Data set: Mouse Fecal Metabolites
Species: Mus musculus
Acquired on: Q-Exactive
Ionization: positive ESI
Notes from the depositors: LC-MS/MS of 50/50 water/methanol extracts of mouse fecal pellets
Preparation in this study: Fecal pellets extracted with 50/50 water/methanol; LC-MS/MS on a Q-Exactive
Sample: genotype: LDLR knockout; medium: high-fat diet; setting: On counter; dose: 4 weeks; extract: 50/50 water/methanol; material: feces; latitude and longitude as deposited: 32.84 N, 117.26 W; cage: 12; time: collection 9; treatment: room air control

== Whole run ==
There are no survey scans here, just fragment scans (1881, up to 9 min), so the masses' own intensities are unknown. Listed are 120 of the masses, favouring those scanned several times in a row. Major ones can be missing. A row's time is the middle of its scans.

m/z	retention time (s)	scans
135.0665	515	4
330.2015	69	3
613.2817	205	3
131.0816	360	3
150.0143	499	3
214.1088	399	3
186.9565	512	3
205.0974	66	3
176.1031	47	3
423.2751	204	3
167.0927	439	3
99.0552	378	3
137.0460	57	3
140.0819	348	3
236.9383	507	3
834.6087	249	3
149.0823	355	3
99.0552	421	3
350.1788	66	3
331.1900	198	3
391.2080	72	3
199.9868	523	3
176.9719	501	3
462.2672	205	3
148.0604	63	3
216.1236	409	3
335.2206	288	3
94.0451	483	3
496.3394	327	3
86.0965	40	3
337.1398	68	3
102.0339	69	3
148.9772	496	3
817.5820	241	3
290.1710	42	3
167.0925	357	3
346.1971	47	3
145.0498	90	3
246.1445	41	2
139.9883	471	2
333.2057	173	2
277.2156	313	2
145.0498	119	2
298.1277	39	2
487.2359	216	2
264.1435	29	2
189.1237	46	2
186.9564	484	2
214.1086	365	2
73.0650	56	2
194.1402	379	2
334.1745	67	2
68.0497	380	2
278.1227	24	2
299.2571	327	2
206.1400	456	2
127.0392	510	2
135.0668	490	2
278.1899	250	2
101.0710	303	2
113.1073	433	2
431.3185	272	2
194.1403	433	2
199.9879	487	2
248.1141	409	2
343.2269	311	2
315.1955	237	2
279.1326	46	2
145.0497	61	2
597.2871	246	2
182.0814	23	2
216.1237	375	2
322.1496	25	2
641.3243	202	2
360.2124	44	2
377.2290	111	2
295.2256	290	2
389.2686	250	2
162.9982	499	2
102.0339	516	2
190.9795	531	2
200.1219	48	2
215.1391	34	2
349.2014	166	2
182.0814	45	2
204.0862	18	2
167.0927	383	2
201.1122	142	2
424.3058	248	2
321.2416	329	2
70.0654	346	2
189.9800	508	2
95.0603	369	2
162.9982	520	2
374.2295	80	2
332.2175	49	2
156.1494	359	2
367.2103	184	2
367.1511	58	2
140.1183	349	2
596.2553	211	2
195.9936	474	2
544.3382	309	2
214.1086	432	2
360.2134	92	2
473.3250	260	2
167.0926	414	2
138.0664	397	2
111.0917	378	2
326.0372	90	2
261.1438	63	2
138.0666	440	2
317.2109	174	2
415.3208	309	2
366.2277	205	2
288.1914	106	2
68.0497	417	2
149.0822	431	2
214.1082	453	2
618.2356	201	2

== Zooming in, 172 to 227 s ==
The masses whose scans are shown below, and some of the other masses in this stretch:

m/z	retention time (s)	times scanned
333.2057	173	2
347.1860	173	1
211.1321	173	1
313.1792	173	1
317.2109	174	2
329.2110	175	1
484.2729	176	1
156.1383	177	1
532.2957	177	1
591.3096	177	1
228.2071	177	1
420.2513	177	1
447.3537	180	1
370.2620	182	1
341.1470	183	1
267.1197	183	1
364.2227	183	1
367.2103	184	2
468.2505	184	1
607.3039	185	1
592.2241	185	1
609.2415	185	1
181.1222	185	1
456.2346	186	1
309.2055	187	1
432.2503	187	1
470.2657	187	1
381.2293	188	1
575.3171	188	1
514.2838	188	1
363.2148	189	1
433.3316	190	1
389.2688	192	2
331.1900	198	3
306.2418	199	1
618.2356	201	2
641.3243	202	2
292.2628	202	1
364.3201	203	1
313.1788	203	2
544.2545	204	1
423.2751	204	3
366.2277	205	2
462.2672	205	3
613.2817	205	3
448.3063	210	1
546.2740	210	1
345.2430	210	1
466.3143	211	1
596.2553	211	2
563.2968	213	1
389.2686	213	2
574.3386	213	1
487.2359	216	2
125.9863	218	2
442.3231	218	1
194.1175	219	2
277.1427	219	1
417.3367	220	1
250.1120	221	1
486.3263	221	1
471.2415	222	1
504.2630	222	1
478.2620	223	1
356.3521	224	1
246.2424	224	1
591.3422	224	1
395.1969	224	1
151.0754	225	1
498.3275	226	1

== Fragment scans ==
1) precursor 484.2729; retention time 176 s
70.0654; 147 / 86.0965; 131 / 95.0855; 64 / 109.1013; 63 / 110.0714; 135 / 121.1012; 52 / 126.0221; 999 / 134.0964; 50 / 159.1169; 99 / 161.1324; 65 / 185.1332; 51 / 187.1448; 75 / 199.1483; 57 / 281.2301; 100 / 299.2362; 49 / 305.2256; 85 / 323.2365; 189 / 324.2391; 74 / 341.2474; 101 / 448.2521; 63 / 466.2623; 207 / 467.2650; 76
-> C25H42NO6S+; most likely C25H41NO6S as [M+H]+. No structure assigned. Likely class: Steroids and steroid derivatives.
Peak formulas, by exact mass:
- 70.0654: C4H8N+
- 86.0965: C5H12N+
- 95.0855: C7H11+
- 109.1013: C8H13+
- 121.1012: C9H13+
- 126.0221: C2H8NO3S+
- 134.0964: C9H12N+
- 159.1169: C12H15+
- 161.1324: C12H17+
- 185.1332: C14H17+
- 199.1483: C15H19+
- 281.2301: C18H33S+
- 299.2362: C21H31O+
- 305.2256: C23H29+
- 323.2365: C23H31O+
- 341.2474: C23H33O2+
- 448.2521: C25H38NO4S+ (loss of 2 H2O)
- 466.2623: C25H40NO5S+ (loss of H2O)

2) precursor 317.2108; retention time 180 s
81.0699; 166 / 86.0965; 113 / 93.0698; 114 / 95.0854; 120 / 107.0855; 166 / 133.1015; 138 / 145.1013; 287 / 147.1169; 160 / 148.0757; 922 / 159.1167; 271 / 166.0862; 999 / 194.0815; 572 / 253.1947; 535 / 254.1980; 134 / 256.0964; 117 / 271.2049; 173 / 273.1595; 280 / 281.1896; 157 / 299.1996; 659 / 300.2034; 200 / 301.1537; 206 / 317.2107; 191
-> Losses from the precursor: H2O to 299.1996, 2 H2O to 281.1896, CH2O2 to 271.2049, CH2O2 + H2O to 253.1947. Fragments with one fitting formula: 159.1167 C12H15+, 147.1169 C11H15+, 145.1013 C11H13+, 133.1015 C10H13+, 107.0855 C8H11+, 95.0854 C7H11+, 93.0698 C7H9+, 86.0965 C5H12N+, 81.0699 C6H9+.

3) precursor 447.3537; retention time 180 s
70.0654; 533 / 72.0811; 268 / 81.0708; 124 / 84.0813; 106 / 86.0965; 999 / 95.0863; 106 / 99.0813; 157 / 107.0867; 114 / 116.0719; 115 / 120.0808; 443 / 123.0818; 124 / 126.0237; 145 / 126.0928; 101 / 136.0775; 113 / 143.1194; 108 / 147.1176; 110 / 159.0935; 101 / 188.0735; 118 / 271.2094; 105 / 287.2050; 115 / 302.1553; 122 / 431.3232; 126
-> Fragments with one fitting formula: 147.1176 C11H15+, 120.0808 C8H10N+, 107.0867 C8H11+, 99.0813 C6H11O+, 95.0863 C7H11+, 86.0965 C5H12N+, 84.0813 C5H10N+, 81.0708 C6H9+, 72.0811 C4H10N+, 70.0654 C4H8N+. Commonly read as 120.0808 (phenylalanine immonium), 86.0965 (leucine or isoleucine immonium), 70.0654 (proline immonium), though other structures fit.

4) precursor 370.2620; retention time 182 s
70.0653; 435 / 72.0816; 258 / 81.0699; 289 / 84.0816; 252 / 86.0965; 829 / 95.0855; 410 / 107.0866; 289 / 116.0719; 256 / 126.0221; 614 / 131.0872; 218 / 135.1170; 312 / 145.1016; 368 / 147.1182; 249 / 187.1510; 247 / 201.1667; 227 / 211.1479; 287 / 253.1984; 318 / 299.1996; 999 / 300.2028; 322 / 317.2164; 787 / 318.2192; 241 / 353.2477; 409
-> Fragments with one fitting formula: 145.1016 C11H13+, 135.1170 C10H15+, 116.0719 C5H10NO2+, 107.0866 C8H11+, 95.0855 C7H11+, 86.0965 C5H12N+, 84.0816 C5H10N+, 81.0699 C6H9+, 72.0816 C4H10N+, 70.0653 C4H8N+. Commonly read as 86.0965 (leucine or isoleucine immonium), 84.0816 (lysine or pipecolate immonium), 70.0653 (proline immonium), though other structures fit.

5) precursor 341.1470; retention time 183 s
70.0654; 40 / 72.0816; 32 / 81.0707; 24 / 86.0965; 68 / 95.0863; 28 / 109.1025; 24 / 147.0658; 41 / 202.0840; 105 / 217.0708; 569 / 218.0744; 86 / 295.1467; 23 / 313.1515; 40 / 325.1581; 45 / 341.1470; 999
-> Tentative composition C17H22N2NaO4+. A better scan would help confirm this.
Peak formulas, by exact mass:
- 70.0654: C4H8N+
- 72.0816: C4H10N+
- 81.0707: C6H9+
- 86.0965: C5H12N+
- 95.0863: C7H11+
- 147.0658: C6H11O4+
- 202.0840: C10H13NNaO2+
- 217.0708: C10H12NNaO3+•
- 313.1515: C16H22N2NaO3+ (loss of CO)
- 341.1470: precursor

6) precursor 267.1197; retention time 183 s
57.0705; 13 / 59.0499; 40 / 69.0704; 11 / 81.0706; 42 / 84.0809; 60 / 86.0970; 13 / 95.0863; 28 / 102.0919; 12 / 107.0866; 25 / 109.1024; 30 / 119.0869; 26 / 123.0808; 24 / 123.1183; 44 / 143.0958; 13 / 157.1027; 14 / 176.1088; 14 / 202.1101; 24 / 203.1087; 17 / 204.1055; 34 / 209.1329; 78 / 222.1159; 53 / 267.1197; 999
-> Fragments with one fitting formula: 109.1024 C8H13+, 107.0866 C8H11+, 95.0863 C7H11+, 84.0809 C5H10N+, 81.0706 C6H9+, 69.0704 C5H9+, 59.0499 C3H7O+, 57.0705 C4H9+. Commonly read as 84.0809 (lysine or pipecolate immonium), though other structures fit.

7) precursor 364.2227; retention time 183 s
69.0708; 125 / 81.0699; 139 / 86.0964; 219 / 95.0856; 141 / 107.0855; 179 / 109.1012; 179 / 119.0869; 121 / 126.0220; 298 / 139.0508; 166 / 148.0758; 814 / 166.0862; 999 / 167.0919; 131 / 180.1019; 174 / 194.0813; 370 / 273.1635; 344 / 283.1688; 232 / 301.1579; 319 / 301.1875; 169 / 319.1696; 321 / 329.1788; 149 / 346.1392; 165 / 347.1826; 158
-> Tentative composition C19H30N3O4+. A better scan would help confirm this.
Peak formulas, by exact mass:
- 69.0708: C5H9+
- 81.0699: C6H9+
- 86.0964: C5H12N+
- 95.0856: C7H11+
- 107.0855: C8H11+
- 109.1012: C8H13+
- 139.0508: C6H7N2O2+
- 148.0758: C9H10NO+
- 166.0862: C9H12NO2+
- 180.1019: C10H14NO2+
- 194.0813: C10H12NO3+

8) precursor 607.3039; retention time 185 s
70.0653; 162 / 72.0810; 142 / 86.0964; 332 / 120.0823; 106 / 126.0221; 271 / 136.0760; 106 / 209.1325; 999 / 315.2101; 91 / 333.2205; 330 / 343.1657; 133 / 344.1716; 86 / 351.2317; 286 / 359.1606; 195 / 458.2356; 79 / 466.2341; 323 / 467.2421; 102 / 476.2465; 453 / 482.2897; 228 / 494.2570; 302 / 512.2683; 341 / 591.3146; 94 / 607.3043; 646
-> Fragments with one fitting formula: 86.0964 C5H12N+, 72.0810 C4H10N+, 70.0653 C4H8N+. Commonly read as 86.0964 (leucine or isoleucine immonium), 70.0653 (proline immonium), though other structures fit.

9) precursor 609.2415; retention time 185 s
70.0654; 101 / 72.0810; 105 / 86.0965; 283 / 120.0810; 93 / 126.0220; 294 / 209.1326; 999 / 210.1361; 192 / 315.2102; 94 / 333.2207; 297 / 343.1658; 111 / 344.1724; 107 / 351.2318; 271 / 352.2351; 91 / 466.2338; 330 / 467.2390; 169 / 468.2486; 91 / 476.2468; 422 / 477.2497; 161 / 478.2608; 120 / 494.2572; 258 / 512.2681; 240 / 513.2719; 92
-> Fragments with one fitting formula: 120.0810 C8H10N+, 86.0965 C5H12N+, 72.0810 C4H10N+, 70.0654 C4H8N+. Commonly read as 86.0965 (leucine or isoleucine immonium), though other structures fit.

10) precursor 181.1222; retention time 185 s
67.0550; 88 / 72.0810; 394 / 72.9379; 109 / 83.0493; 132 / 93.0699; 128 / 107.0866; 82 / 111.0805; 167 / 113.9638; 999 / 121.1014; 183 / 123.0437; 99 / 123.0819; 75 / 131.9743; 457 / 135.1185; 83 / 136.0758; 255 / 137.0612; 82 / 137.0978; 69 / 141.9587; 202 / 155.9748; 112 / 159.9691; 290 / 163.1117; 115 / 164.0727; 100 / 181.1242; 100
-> The ion is C11H17O2+. A better scan would help confirm this. Much of the strong signal is not assigned to this ion.

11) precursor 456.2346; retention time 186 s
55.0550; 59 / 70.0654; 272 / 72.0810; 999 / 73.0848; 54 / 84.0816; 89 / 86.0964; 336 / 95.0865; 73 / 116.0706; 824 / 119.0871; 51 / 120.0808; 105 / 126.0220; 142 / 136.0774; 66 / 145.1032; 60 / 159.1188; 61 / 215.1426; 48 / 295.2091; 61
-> Fragments with one fitting formula: 120.0808 C8H10N+, 116.0706 C5H10NO2+, 95.0865 C7H11+, 86.0964 C5H12N+, 84.0816 C5H10N+, 72.0810 C4H10N+, 70.0654 C4H8N+, 55.0550 C4H7+. Commonly read as 86.0964 (leucine or isoleucine immonium), 70.0654 (proline immonium), though other structures fit.

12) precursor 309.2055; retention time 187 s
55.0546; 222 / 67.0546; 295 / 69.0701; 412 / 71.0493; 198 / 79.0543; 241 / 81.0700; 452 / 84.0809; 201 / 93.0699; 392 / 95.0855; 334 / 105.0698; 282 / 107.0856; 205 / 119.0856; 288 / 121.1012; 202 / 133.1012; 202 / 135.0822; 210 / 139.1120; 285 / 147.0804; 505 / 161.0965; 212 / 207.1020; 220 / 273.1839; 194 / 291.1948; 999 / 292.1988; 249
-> Losses from the precursor: H2O to 291.1948, 2 H2O to 273.1839. Fragments with one fitting formula: 133.1012 C10H13+, 121.1012 C9H13+, 119.0856 C9H11+, 107.0856 C8H11+, 105.0698 C8H9+, 95.0855 C7H11+, 93.0699 C7H9+, 84.0809 C5H10N+, 81.0700 C6H9+, 79.0543 C6H7+, 69.0701 C5H9+, 67.0546 C5H7+, 55.0546 C4H7+. Commonly read as 84.0809 (lysine or pipecolate immonium), though other structures fit.

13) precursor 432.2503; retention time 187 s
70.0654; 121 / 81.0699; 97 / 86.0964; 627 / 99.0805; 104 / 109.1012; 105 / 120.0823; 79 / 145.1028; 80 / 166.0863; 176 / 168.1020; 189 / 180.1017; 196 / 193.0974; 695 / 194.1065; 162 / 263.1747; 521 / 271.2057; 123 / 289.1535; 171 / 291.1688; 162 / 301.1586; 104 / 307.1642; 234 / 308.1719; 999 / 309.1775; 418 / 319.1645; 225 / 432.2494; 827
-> Fragments with one fitting formula: 109.1012 C8H13+, 86.0964 C5H12N+, 81.0699 C6H9+, 70.0654 C4H8N+. Commonly read as 86.0964 (leucine or isoleucine immonium), though other structures fit.

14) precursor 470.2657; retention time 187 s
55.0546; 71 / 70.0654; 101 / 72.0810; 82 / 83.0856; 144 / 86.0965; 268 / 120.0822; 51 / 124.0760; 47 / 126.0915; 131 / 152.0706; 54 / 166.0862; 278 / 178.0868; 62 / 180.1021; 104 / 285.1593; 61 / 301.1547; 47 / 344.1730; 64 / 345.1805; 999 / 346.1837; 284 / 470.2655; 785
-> Fragments with one fitting formula: 86.0965 C5H12N+, 83.0856 C6H11+, 72.0810 C4H10N+, 70.0654 C4H8N+, 55.0546 C4H7+.

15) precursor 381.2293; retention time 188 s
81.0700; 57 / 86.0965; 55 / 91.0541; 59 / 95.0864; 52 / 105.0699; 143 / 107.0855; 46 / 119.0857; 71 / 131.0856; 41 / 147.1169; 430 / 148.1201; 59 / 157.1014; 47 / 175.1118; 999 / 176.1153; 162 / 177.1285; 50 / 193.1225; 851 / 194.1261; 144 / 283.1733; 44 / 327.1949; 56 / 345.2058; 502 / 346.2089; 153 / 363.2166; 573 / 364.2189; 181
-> C21H33O6+; most likely C21H32O6 as [M+H]+. No structure assigned.
Peak formulas, by exact mass:
- 81.0700: C6H9+
- 91.0541: C7H7+
- 95.0864: C7H11+
- 105.0699: C8H9+
- 107.0855: C8H11+
- 119.0857: C9H11+
- 131.0856: C10H11+
- 147.1169: C11H15+
- 157.1014: C12H13+
- 175.1118: C12H15O+
- 177.1285: C12H17O+
- 193.1225: C12H17O2+
- 327.1949: C21H27O3+ (loss of 3 H2O)
- 345.2058: C21H29O4+ (loss of 2 H2O)
- 363.2166: C21H31O5+ (loss of H2O)

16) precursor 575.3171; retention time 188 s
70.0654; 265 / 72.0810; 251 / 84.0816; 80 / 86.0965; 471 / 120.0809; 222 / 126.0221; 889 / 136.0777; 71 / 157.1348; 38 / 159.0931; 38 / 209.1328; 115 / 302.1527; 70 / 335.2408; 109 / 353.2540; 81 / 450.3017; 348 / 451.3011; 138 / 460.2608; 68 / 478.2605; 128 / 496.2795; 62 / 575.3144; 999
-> Tentative composition C26H44N6NaO7+. The call may need more than this one scan.
Peak formulas, by exact mass:
- 70.0654: C4H8N+
- 72.0810: C4H10N+
- 84.0816: C5H10N+
- 86.0965: C5H12N+
- 120.0809: C8H10N+
- 157.1348: C8H17N2O+
- 209.1328: C16H17+
- 450.3017: C21H41N5NaO4+
- 478.2605: C21H37N5NaO6+ (loss of C5H7NO)
- 575.3144: precursor

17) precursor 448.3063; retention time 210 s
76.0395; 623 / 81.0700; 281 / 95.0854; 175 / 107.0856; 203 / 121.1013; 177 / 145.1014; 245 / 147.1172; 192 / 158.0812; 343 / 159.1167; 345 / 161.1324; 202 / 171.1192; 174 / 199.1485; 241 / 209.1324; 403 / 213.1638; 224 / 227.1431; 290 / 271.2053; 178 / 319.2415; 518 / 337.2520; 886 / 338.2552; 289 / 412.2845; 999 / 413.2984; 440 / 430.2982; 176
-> C26H43NO6, seen as [M+H-H2O]+. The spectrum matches glycocholic acid, C12CCC(C(C)CCC(=O)NCC(=O)O)C1(C)C(O)CC1C2C(O)CC2CC(O)CCC21C (MSI level 2). Class: Lipids and lipid-like molecules > Steroids and steroid derivatives.
Peak formulas, by exact mass:
- 76.0395: C2H6NO2+
- 81.0700: C6H9+
- 95.0854: C7H11+
- 107.0856: C8H11+
- 121.1013: C9H13+
- 145.1014: C11H13+
- 147.1172: C11H15+
- 158.0812: C7H12NO3+ (*C(C)CCC(=O)NCC(=O)O)
- 159.1167: C12H15+
- 161.1324: C12H17+
- 199.1485: C15H19+
- 209.1324: C16H17+
- 213.1638: C16H21+
- 227.1431: C16H19O+
- 319.2415: C24H31+
- 337.2520: C24H33O+
- 412.2845: C26H38NO3+ (loss of 2 H2O)
- 430.2982: C26H40NO4+ (loss of H2O)

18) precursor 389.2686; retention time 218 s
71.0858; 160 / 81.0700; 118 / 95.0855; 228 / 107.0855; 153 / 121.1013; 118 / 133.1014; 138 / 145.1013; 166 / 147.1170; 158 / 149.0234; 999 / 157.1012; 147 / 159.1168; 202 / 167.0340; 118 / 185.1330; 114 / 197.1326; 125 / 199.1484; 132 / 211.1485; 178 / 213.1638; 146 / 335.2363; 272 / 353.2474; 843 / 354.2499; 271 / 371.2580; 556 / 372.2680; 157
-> The ion is C24H37O4+. Likely class: Steroids and steroid derivatives. May be an in-source fragment.
Peak formulas, by exact mass:
- 71.0858: C5H11+
- 81.0700: C6H9+
- 95.0855: C7H11+
- 107.0855: C8H11+
- 121.1013: C9H13+
- 133.1014: C10H13+
- 145.1013: C11H13+
- 147.1170: C11H15+
- 149.0234: C8H5O3+
- 157.1012: C12H13+
- 159.1168: C12H15+
- 167.0340: C8H7O4+
- 185.1330: C14H17+
- 197.1326: C15H17+
- 199.1484: C15H19+
- 211.1485: C16H19+
- 213.1638: C16H21+
- 335.2363: C24H31O+ (loss of 3 H2O)
- 353.2474: C24H33O2+ (loss of 2 H2O)
- 371.2580: C24H35O3+ (loss of H2O)
- 372.2680: C24H36O3+•

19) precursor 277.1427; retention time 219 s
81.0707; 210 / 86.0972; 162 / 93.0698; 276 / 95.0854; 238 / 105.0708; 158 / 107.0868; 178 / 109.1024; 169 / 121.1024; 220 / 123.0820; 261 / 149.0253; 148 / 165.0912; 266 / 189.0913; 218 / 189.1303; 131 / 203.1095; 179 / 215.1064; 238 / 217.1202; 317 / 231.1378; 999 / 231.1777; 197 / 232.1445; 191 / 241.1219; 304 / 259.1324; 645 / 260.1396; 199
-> Losses from the precursor: H2O to 259.1324, 2 H2O to 241.1219, CH2O2 to 231.1378. Fragments with one fitting formula: 121.1024 C9H13+, 109.1024 C8H13+, 107.0868 C8H11+, 105.0708 C8H9+, 95.0854 C7H11+, 93.0698 C7H9+, 86.0972 C5H12N+, 81.0707 C6H9+. Commonly read as 86.0972 (leucine or isoleucine immonium), though other structures fit.

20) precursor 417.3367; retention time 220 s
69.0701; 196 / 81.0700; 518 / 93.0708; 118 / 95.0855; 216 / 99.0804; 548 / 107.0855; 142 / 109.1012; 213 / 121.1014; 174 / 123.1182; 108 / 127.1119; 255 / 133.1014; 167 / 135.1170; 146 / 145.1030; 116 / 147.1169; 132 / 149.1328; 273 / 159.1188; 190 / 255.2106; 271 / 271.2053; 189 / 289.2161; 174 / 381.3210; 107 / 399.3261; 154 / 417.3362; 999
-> The ion is C27H45O3+. Likely class: Steroids and steroid derivatives.
Peak formulas, by exact mass:
- 69.0701: C5H9+
- 81.0700: C6H9+
- 93.0708: C7H9+
- 95.0855: C7H11+
- 99.0804: C6H11O+
- 107.0855: C8H11+
- 109.1012: C8H13+
- 121.1014: C9H13+
- 127.1119: C8H15O+
- 133.1014: C10H13+
- 135.1170: C10H15+
- 147.1169: C11H15+
- 149.1328: C11H17+
- 255.2106: C19H27+
- 271.2053: C19H27O+
- 289.2161: C19H29O2+
- 399.3261: C27H43O2+ (loss of H2O)
- 417.3362: precursor

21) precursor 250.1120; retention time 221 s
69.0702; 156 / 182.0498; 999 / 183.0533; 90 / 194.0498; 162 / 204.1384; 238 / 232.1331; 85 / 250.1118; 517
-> [M+H]+ of C11H15N5S; best candidate, uncertain: N-(3-methylbut-2-enyl)-2-methylsulfanyl-7H-purin-6-amine, CSc1nc(NCC=C(C)C)c2[nH]cnc2n1. Likely class: Imidazopyrimidines.
Peak formulas, by exact mass:
- 69.0702: C5H9+
- 182.0498: C6H8N5S+ (loss of C5H8)
- 194.0498: C7H8N5S+ (loss of C4H8)
- 204.1384: C11H16N4+•
- 250.1118: precursor
Structure candidates for C11H15N5S [M+H]+, most likely first:
- 69% N-(3-methylbut-2-enyl)-2-methylsulfanyl-7H-purin-6-amine, CSc1nc(NCC=C(C)C)c2[nH]cnc2n1
- 31% something else

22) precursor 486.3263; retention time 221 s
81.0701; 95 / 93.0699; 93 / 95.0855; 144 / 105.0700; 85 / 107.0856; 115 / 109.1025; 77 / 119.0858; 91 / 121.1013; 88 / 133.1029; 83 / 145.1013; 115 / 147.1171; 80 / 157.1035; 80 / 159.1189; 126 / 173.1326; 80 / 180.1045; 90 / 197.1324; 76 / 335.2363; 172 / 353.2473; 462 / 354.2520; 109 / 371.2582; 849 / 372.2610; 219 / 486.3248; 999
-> Tentative composition C29H44NO5+.
Peak formulas, by exact mass:
- 81.0701: C6H9+
- 93.0699: C7H9+
- 95.0855: C7H11+
- 105.0700: C8H9+
- 107.0856: C8H11+
- 119.0858: C9H11+
- 121.1013: C9H13+
- 145.1013: C11H13+
- 147.1171: C11H15+
- 173.1326: C13H17+
- 197.1324: C15H17+
- 335.2363: C24H31O+
- 353.2473: C24H33O2+
- 371.2582: C24H35O3+
- 486.3248: precursor

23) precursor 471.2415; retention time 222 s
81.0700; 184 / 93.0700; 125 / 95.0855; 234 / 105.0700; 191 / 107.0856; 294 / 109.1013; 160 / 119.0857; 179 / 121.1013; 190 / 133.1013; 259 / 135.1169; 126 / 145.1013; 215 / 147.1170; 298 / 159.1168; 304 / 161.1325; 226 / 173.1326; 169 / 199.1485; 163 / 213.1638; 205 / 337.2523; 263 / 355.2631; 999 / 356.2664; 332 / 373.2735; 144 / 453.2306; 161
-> Tentative composition C24H39O7S+. Likely class: Steroids and steroid derivatives.
Peak formulas, by exact mass:
- 81.0700: C6H9+
- 93.0700: C7H9+
- 95.0855: C7H11+
- 105.0700: C8H9+
- 107.0856: C8H11+
- 109.1013: C8H13+
- 119.0857: C9H11+
- 121.1013: C9H13+
- 133.1013: C10H13+
- 135.1169: C10H15+
- 145.1013: C11H13+
- 147.1170: C11H15+
- 159.1168: C12H15+
- 161.1325: C12H17+
- 173.1326: C13H17+
- 199.1485: C15H19+
- 213.1638: C16H21+
- 373.2735: C24H37O3+ (loss of H2O4S)
- 453.2306: C24H37O6S+ (loss of H2O)

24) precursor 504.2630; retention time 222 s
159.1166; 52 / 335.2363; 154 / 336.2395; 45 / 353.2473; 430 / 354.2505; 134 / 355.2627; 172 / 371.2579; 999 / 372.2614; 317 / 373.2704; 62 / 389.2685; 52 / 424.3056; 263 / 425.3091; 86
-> Tentative composition C24H42NO8S+.

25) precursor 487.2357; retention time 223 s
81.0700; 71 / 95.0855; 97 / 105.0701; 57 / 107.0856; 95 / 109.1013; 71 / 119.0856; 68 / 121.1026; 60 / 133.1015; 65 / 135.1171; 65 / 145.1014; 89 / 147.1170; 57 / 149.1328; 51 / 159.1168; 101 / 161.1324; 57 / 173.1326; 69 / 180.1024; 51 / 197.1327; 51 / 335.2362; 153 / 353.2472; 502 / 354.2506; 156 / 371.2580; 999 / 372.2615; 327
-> C24H39O8S+; most likely C24H38O8S as [M+H]+. No structure assigned. Much of the strong signal is not assigned to this ion.

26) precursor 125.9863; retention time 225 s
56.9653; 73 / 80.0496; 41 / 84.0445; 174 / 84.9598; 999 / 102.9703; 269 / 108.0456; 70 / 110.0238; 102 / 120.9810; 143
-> Probably not a sample metabolite as such: calcium adduct ion, CaC3H4NO2+.

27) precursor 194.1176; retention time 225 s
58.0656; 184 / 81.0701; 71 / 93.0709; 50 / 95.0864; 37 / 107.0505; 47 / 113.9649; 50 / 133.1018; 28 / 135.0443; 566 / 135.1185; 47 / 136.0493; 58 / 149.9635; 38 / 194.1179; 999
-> The ion is C11H16NO2+.
Peak formulas, by exact mass:
- 58.0656: C3H8N+
- 81.0701: C6H9+
- 93.0709: C7H9+
- 95.0864: C7H11+ (loss of C4H5NO2)
- 133.1018: C10H13+ (loss of CH3NO2)
- 135.0443: C8H7O2+ (loss of C3H9N)
- 194.1179: precursor

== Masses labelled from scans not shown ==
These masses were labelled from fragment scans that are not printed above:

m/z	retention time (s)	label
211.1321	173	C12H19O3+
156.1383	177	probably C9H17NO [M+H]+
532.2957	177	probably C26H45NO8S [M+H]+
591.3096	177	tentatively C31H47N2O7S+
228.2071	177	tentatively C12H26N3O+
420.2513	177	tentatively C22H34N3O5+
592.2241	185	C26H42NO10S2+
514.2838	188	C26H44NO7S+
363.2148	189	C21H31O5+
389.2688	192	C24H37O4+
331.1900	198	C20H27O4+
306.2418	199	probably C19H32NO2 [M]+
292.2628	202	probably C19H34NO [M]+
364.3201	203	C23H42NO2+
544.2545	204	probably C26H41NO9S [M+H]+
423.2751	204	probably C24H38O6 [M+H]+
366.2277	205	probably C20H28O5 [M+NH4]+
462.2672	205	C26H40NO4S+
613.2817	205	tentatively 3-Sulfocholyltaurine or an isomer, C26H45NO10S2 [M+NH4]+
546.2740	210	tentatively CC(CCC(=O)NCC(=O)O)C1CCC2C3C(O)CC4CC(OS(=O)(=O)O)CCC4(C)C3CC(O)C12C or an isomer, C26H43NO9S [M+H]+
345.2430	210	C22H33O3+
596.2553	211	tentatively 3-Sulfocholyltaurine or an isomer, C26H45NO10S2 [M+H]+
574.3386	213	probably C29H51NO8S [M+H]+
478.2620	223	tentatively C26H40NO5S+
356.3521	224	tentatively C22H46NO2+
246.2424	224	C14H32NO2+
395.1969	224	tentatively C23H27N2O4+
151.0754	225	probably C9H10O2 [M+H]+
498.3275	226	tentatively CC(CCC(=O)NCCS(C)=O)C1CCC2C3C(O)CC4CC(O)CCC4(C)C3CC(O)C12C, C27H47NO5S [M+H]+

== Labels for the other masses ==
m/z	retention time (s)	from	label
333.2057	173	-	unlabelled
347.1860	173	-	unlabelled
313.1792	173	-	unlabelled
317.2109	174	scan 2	unlabelled
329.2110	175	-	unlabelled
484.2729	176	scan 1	probably C25H41NO6S [M+H]+
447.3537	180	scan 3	unlabelled
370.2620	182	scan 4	unlabelled
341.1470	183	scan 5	tentatively C17H22N2NaO4+
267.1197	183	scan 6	unlabelled
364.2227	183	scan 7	tentatively C19H30N3O4+
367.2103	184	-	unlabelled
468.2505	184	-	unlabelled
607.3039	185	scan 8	unlabelled
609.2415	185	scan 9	unlabelled
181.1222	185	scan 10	probably C11H17O2+ (the spectrum may be mixed)
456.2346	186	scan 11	unlabelled
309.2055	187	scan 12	unlabelled
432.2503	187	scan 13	unlabelled
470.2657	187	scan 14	unlabelled
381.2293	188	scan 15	probably C21H32O6 [M+H]+
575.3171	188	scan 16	tentatively C26H44N6NaO7+
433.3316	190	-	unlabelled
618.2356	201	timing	probably [M+Na]+ of the molecule that gives 613.2817 (tentatively 3-Sulfocholyltaurine or an isomer)
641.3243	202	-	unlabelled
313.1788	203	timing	probably [M+H-2H2O]+ of the molecule that gives 366.2277 (C20H28O5)
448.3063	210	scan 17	putatively glycocholic acid, C26H43NO6 [M+H-H2O]+
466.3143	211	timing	probably [M+H]+ of the molecule that gives 448.3063 (putatively glycocholic acid)
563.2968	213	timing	probably [M+NH4]+ of the molecule that gives 546.2740 (C26H43NO9S)
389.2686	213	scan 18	C24H37O4+
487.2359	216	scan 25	probably C24H38O8S [M+H]+ (the spectrum may be mixed)
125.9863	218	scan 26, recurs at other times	probably a calcium adduct ion (perhaps background, or a peak's tail)
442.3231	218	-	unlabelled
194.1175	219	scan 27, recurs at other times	C11H16NO2+ (perhaps background, or a peak's tail)
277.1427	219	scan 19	unlabelled
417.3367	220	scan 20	C27H45O3+
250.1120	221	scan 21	tentatively N-(3-methylbut-2-enyl)-2-methylsulfanyl-7H-purin-6-amine, C11H15N5S [M+H]+
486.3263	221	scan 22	tentatively C29H44NO5+
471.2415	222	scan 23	tentatively C24H39O7S+
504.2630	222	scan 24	tentatively C24H42NO8S+
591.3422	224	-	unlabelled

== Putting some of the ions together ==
- At 205 s, 2 masses probably come from one molecule, C20H28O5: 366.2277 [M+NH4]+ and 313.1788 [M+H-2H2O]+.
- At 205 s, 2 masses probably come from one molecule, tentatively 3-Sulfocholyltaurine or an isomer (C26H45NO10S2): 613.2817 [M+NH4]+ and 618.2356 [M+Na]+.
- At 210 s, 2 masses probably come from one molecule, putatively glycocholic acid (C26H43NO6): 448.3063 [M+H-H2O]+ and 466.3143 [M+H]+.
- At 210 s, 2 masses probably come from one molecule, tentatively CC(CCC(=O)NCC(=O)O)C1CCC2C3C(O)CC4CC(OS(=O)(=O)O)CCC4(C)C3CC(O)C12C or an isomer (C26H43NO9S): 546.2740 [M+H]+ and 563.2968 [M+NH4]+.